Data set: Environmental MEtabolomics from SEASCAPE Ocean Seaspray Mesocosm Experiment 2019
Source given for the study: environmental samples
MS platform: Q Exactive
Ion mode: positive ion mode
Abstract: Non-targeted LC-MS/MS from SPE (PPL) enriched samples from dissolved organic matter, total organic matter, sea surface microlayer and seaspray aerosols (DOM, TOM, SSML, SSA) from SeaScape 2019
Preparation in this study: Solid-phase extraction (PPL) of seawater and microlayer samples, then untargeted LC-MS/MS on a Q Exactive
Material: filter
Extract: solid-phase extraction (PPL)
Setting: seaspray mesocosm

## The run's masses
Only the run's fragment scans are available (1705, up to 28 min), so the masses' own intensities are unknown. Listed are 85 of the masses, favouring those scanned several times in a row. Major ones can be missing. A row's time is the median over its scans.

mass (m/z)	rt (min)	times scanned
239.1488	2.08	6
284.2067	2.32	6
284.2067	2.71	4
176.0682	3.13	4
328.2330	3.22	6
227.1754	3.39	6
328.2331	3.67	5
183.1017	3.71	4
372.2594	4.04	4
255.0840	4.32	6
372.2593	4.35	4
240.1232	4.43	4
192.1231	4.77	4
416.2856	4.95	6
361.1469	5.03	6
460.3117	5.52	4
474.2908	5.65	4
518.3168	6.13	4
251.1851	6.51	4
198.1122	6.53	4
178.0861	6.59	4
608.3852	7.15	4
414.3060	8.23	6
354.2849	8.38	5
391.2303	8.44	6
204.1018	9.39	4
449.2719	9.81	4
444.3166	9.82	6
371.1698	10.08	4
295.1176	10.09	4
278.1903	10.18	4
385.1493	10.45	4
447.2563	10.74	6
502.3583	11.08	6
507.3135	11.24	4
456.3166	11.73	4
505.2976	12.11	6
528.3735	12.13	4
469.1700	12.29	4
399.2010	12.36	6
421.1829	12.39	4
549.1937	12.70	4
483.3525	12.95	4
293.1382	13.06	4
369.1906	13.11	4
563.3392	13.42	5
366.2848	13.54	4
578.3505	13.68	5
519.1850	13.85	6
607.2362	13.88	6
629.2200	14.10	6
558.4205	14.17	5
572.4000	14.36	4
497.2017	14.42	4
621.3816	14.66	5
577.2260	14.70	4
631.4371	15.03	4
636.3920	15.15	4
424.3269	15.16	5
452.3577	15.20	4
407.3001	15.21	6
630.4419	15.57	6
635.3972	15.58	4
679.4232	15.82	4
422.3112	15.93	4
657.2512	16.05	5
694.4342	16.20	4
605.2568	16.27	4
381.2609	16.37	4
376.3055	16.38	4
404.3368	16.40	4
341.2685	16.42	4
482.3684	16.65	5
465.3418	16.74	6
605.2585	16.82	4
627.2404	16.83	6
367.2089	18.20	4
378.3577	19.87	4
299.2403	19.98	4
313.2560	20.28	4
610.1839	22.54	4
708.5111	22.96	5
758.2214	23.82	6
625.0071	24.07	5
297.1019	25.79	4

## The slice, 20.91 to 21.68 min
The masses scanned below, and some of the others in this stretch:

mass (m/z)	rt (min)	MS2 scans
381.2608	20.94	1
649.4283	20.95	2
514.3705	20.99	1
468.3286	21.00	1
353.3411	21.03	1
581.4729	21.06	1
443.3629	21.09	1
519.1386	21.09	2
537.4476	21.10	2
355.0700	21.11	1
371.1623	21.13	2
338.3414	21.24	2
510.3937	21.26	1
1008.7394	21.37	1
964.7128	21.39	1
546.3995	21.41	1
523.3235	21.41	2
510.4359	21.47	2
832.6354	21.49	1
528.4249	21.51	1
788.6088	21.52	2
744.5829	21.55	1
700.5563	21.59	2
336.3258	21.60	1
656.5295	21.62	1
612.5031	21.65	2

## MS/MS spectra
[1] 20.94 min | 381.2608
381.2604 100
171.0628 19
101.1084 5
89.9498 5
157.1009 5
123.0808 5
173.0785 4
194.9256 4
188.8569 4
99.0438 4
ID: Best ion formula, uncertain: C20H38NaO5+. This ion alone may not settle the call. Estimated probability 0.56.
Annotated peaks: 381.2604 C20H38NaO5+ (precursor); 173.0785 C6H14NaO4+; 171.0628 C6H12NaO4+; 157.1009 C12H13+; 123.0808 C8H11O+; 99.0438 C5H7O2+

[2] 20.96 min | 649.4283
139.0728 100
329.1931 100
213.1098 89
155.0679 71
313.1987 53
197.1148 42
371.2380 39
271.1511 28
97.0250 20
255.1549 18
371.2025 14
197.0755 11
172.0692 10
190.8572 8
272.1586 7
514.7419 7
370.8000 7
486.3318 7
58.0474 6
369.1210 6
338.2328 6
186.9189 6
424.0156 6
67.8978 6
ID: Best ion formula, uncertain: C35H62NaO9+. Estimated probability 0.53.
Annotated peaks: 371.2025 C17H32NaO7+; 329.1931 C15H30NaO6+; 313.1987 C15H30NaO5+; 271.1511 C12H24NaO5+; 213.1098 C9H18NaO4+; 197.1148 C9H18NaO3+; 155.0679 C6H12NaO3+; 139.0728 C6H12NaO2+; 97.0250 C3H6NaO2+

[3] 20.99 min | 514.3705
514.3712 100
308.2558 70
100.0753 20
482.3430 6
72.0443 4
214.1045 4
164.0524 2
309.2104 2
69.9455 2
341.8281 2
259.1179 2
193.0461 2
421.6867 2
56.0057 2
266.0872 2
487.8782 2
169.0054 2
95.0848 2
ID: C26H53NNaO7+; most likely C26H53NO7 as [M+Na]+. No structure assigned. This scan alone may not settle the call. Estimated probability 0.80.
Annotated peaks: 514.3712 C26H53NNaO7+ (precursor); 308.2558 C17H35NNaO2+; 214.1045 C8H17NNaO4+; 100.0753 C5H10NO+; 72.0443 C3H6NO+

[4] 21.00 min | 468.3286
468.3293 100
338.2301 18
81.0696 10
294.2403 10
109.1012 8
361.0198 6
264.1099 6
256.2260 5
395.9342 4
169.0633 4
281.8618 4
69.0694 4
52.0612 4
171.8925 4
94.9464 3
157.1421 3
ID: Best ion formula, uncertain: C24H47NNaO6+. This scan alone may not settle the call. Estimated probability 0.79.
Annotated peaks: 468.3293 C24H47NNaO6+ (precursor); 338.2301 C17H33NNaO4+; 294.2403 C16H33NNaO2+; 256.2260 C15H30NO2+; 109.1012 C8H13+; 81.0696 C6H9+; 69.0694 C5H9+

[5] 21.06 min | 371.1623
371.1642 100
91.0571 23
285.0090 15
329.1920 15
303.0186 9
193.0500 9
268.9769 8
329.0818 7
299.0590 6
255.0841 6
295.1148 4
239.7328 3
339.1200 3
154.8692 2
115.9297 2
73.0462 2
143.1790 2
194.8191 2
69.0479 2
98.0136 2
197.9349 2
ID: Reads as siloxane background ion. This scan alone may not settle the call. Estimated probability 0.93.

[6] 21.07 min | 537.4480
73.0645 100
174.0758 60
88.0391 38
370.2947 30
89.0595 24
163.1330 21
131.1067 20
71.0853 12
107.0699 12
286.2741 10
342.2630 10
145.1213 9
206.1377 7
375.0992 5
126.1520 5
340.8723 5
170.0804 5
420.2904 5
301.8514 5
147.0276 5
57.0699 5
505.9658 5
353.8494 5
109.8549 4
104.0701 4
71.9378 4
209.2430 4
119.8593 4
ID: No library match. No confident formula. Fragments with one fitting formula: 174.0758 C7H12NO4+, 163.1330 C8H19O3+, 131.1067 C7H15O2+, 107.0699 C4H11O3+, 89.0595 C4H9O2+, 88.0391 C3H6NO2+, 73.0645 C4H9O+, 71.0853 C5H11+.

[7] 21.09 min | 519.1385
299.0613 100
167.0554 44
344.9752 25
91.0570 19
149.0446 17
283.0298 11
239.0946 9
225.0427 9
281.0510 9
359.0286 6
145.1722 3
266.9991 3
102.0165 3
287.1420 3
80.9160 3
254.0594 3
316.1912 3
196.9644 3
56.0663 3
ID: Reads as siloxane background ion. Estimated probability 0.95.

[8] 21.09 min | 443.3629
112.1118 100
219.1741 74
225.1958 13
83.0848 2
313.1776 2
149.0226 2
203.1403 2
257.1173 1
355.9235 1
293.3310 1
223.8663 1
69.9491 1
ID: Ion formula C28H47N2O2+; adduct and structure open. Estimated probability 0.93.
Annotated peaks: 225.1958 C13H25N2O+; 219.1741 C15H23O+; 112.1118 C7H14N+

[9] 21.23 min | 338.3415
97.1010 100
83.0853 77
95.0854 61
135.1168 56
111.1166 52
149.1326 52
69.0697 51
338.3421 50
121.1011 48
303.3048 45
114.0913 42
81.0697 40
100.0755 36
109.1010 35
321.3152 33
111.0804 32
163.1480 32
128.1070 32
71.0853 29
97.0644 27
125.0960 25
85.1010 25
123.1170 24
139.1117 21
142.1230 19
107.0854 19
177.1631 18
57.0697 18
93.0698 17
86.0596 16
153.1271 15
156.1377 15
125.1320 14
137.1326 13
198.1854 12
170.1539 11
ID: C22H44NO+; most likely C22H43NO as [M+H]+. No structure assigned. Estimated probability 0.97. Class: Fatty Acyls.
Annotated peaks: 338.3421 C22H44NO+ (precursor); 321.3152 C22H41O+ loss of NH3; 303.3048 C22H39+ loss of H2O + NH3; 198.1854 C12H24NO+; 177.1631 C13H21+; 170.1539 C10H20NO+; 163.1480 C12H19+; 156.1377 C9H18NO+; 153.1271 C10H17O+; 149.1326 C11H17+; 142.1230 C8H16NO+; 139.1117 C9H15O+; 137.1326 C10H17+; 135.1168 C10H15+; 128.1070 C7H14NO+; 125.1320 C9H17+; 125.0960 C8H13O+; 123.1170 C9H15+; 121.1011 C9H13+; 114.0913 C6H12NO+; 111.1166 C8H15+; 111.0804 C7H11O+; 109.1010 C8H13+; 107.0854 C8H11+; 100.0755 C5H10NO+; 97.1010 C7H13+; 97.0644 C6H9O+; 95.0854 C7H11+; 93.0698 C7H9+; 86.0596 C4H8NO+; 85.1010 C6H13+; 83.0853 C6H11+; 81.0697 C6H9+; 71.0853 C5H11+; 69.0697 C5H9+; 57.0697 C4H9+

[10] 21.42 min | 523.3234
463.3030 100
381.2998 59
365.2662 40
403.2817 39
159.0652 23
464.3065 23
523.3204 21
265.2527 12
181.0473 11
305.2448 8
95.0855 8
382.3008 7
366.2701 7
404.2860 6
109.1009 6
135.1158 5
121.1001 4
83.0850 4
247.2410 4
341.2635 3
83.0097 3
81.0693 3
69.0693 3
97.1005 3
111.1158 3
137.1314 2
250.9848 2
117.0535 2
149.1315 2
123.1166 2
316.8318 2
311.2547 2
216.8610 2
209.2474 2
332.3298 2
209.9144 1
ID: Tentatively 2,3-diacetyloxypropyl 12-acetyloxyoctadecanoate, CCCCCCC(CCCCCCCCCCC(=O)OCC(COC(C)=O)OC(C)=O)OC(C)=O or a related isomer (C27H48O8, [M+Na]+). Estimated probability 0.51.
Chance of each structure for C27H48O8 [M+Na]+: 37% 2,3-diacetyloxypropyl 12-acetyloxyoctadecanoate, CCCCCCC(CCCCCCCCCCC(=O)OCC(COC(C)=O)OC(C)=O)OC(C)=O; 7% 1,3-diacetyloxypropan-2-yl 12-acetyloxyoctadecanoate, CCCCCCC(CCCCCCCCCCC(=O)OC(COC(C)=O)COC(C)=O)OC(C)=O; 6% CCCCCCCC(CCCCCCCCCC(=O)OCC(COC(C)=O)OC(C)=O)OC(C)=O; 3% 2,3-diacetyloxypropyl 3-acetyloxyoctadecanoate, CCCCCCCCCCCCCCCC(CC(=O)OCC(COC(C)=O)OC(C)=O)OC(C)=O; 47% other
Annotated peaks: 523.3204 C27H48NaO8+ (precursor); 463.3030 C25H44NaO6+ loss of C2H4O2; 403.2817 C23H40NaO4+; 381.2998 C23H41O4+; 365.2662 C20H38NaO4+; 305.2448 C18H34NaO2+; 265.2527 C18H33O+; 181.0473 C7H10NaO4+; 159.0652 C7H11O4+; 135.1158 C10H15+; 121.1001 C9H13+; 109.1009 C8H13+; 95.0855 C7H11+; 83.0850 C6H11+

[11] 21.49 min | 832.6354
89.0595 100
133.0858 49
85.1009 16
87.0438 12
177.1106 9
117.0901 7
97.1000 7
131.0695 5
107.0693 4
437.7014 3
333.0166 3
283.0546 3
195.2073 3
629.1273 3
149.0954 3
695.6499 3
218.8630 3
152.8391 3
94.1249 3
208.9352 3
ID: C42H90NO14+; most likely C42H86O14 as [M+NH4]+. No structure assigned. Estimated probability 0.94. Class: Organooxygen compounds.
Annotated peaks: 133.0858 C6H13O3+; 131.0695 C6H11O3+; 117.0901 C6H13O2+; 107.0693 C4H11O3+; 89.0595 C4H9O2+; 87.0438 C4H7O2+; 85.1009 C6H13+

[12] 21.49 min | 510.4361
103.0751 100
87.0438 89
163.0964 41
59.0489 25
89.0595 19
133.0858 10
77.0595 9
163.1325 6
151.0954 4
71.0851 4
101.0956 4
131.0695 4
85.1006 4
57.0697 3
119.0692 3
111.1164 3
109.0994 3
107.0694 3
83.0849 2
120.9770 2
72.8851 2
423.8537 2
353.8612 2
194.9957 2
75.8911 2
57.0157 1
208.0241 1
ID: C27H60NO7+; most likely C27H56O7 as [M+NH4]+. No structure assigned. Estimated probability 0.84. Class: Organooxygen compounds.
Annotated peaks: 163.1325 C8H19O3+; 163.0964 C7H15O4+; 151.0954 C6H15O4+; 131.0695 C6H11O3+; 103.0751 C5H11O2+; 101.0956 C6H13O+; 87.0438 C4H7O2+; 85.1006 C6H13+; 77.0595 C3H9O2+; 71.0851 C5H11+; 59.0489 C3H7O+

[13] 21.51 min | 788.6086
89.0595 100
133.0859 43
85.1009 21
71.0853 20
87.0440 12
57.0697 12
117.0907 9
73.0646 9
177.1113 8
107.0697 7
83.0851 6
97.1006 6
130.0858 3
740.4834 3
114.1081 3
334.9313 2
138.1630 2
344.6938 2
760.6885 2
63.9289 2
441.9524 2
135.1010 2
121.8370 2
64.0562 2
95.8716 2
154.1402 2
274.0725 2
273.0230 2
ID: C40H86NO13+; most likely C40H82O13 as [M+NH4]+. No structure assigned. Estimated probability 0.96. Class: Organooxygen compounds.
Annotated peaks: 177.1113 C8H17O4+; 133.0859 C6H13O3+; 117.0907 C6H13O2+; 107.0697 C4H11O3+; 97.1006 C7H13+; 89.0595 C4H9O2+; 87.0440 C4H7O2+; 85.1009 C6H13+; 83.0851 C6H11+; 73.0646 C4H9O+; 71.0853 C5H11+; 57.0697 C4H9+

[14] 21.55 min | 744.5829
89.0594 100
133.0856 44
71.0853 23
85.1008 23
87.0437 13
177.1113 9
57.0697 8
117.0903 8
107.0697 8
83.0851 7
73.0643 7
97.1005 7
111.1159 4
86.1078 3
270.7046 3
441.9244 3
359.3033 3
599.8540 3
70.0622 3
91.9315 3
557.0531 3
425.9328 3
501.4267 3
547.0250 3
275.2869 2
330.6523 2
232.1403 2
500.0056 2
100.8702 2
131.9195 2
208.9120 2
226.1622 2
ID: C38H82NO12+; most likely C38H78O12 as [M+NH4]+. No structure assigned. Estimated probability 0.95. Class: Organooxygen compounds.
Chance of each structure for C38H78O12 [M+NH4]+: 44% CCCCCCCCCCCCCCCCOCCOCCOCCOCCOCCOCCOCCOCCOCCOCCOCCO; 56% other
Annotated peaks: 177.1113 C8H17O4+; 133.0856 C6H13O3+; 117.0903 C6H13O2+; 111.1159 C8H15+; 107.0697 C4H11O3+; 97.1005 C7H13+; 89.0594 C4H9O2+; 87.0437 C4H7O2+; 85.1008 C6H13+; 83.0851 C6H11+; 73.0643 C4H9O+; 71.0853 C5H11+; 57.0697 C4H9+

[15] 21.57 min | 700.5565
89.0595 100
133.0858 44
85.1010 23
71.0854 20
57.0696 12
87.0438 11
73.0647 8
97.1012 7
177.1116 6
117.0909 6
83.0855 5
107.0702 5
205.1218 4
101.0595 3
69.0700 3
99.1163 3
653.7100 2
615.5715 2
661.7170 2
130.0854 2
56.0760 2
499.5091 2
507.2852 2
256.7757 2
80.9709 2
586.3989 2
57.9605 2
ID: Tentatively CCCCCCCCCCCCCCCCOCCOCCOCCOCCOCCOCCOCCOCCOCCOCCO or a related isomer (C36H74O11, [M+NH4]+). Estimated probability 0.52. Class: Organooxygen compounds.
Chance of each structure for C36H74O11 [M+NH4]+: 40% CCCCCCCCCCCCCCCCOCCOCCOCCOCCOCCOCCOCCOCCOCCOCCO; 60% other
Annotated peaks: 205.1218 C13H17O2+; 177.1116 C8H17O4+; 133.0858 C6H13O3+; 117.0909 C6H13O2+; 107.0702 C4H11O3+; 97.1012 C7H13+; 89.0595 C4H9O2+; 87.0438 C4H7O2+; 85.1010 C6H13+; 83.0855 C6H11+; 73.0647 C4H9O+; 71.0854 C5H11+; 57.0696 C4H9+

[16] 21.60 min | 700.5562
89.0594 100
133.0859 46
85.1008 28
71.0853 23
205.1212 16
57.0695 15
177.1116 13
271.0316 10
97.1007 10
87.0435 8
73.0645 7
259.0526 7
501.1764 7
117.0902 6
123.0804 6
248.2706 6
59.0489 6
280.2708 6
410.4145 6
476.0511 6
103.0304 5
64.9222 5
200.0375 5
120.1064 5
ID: C36H78NO11+; most likely C36H74O11 as [M+NH4]+. No structure assigned. Estimated probability 0.94. Class: Organooxygen compounds.
Chance of each structure for C36H74O11 [M+NH4]+: 51% CCCCCCCCCCCCCCCCOCCOCCOCCOCCOCCOCCOCCOCCOCCOCCO; 49% other
Annotated peaks: 205.1212 C13H17O2+; 177.1116 C8H17O4+; 133.0859 C6H13O3+; 123.0804 C8H11O+; 117.0902 C6H13O2+; 97.1007 C7H13+; 89.0594 C4H9O2+; 87.0435 C4H7O2+; 85.1008 C6H13+; 73.0645 C4H9O+; 71.0853 C5H11+; 59.0489 C3H7O+; 57.0695 C4H9+

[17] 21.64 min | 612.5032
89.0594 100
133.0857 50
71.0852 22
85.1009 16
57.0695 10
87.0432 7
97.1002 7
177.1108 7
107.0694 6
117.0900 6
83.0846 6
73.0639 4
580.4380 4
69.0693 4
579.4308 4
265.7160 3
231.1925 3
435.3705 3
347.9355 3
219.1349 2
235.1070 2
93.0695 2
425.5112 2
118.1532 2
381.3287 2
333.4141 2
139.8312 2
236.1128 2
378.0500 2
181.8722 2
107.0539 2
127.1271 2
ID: Tentatively CCCCCCCCCCCCCCCCOCCOCCOCCOCCOCCOCCOCCOCCO or a related isomer (C32H66O9, [M+NH4]+). Estimated probability 0.69. Class: Organooxygen compounds.
Annotated peaks: 117.0900 C6H13O2+; 107.0694 C4H11O3+; 97.1002 C7H13+; 87.0432 C4H7O2+; 85.1009 C6H13+; 83.0846 C6H11+; 73.0639 C4H9O+; 71.0852 C5H11+; 57.0695 C4H9+

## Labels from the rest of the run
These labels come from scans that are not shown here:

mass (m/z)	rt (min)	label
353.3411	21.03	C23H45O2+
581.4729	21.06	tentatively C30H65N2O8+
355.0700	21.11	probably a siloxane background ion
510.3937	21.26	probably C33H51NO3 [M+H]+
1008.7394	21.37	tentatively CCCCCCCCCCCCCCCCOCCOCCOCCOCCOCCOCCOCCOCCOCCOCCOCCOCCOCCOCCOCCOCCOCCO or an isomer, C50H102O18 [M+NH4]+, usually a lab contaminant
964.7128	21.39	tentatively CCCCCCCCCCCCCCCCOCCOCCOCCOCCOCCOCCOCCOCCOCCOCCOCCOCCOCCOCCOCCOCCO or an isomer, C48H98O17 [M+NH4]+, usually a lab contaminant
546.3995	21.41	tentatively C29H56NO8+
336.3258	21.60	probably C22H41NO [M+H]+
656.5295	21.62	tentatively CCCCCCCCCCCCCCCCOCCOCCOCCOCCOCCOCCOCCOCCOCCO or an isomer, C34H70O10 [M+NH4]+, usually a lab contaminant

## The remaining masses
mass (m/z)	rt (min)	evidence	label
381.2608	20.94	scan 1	tentatively C20H38NaO5+
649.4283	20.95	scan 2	tentatively C35H62NaO9+
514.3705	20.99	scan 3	probably C26H53NO7 [M+Na]+
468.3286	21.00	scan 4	tentatively C24H47NNaO6+
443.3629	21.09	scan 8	C28H47N2O2+
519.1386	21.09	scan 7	probably a siloxane background ion
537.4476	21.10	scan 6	unknown
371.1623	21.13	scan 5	probably a siloxane background ion
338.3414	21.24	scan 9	probably C22H43NO [M+H]+
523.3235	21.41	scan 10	tentatively 2,3-diacetyloxypropyl 12-acetyloxyoctadecanoate or an isomer, C27H48O8 [M+Na]+
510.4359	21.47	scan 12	probably C27H56O7 [M+NH4]+
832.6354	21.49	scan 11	probably C42H86O14 [M+NH4]+, in a PEG-type series, so probably a contaminant
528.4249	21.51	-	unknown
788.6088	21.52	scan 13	probably C40H82O13 [M+NH4]+, in a PEG-type series, so probably a contaminant
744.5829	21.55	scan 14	probably C38H78O12 [M+NH4]+, in a PEG-type series, so probably a contaminant
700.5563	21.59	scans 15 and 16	tentatively CCCCCCCCCCCCCCCCOCCOCCOCCOCCOCCOCCOCCOCCOCCOCCO or an isomer, C36H74O11 [M+NH4]+, usually a lab contaminant
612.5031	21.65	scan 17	tentatively CCCCCCCCCCCCCCCCOCCOCCOCCOCCOCCOCCOCCOCCO or an isomer, C32H66O9 [M+NH4]+, usually a lab contaminant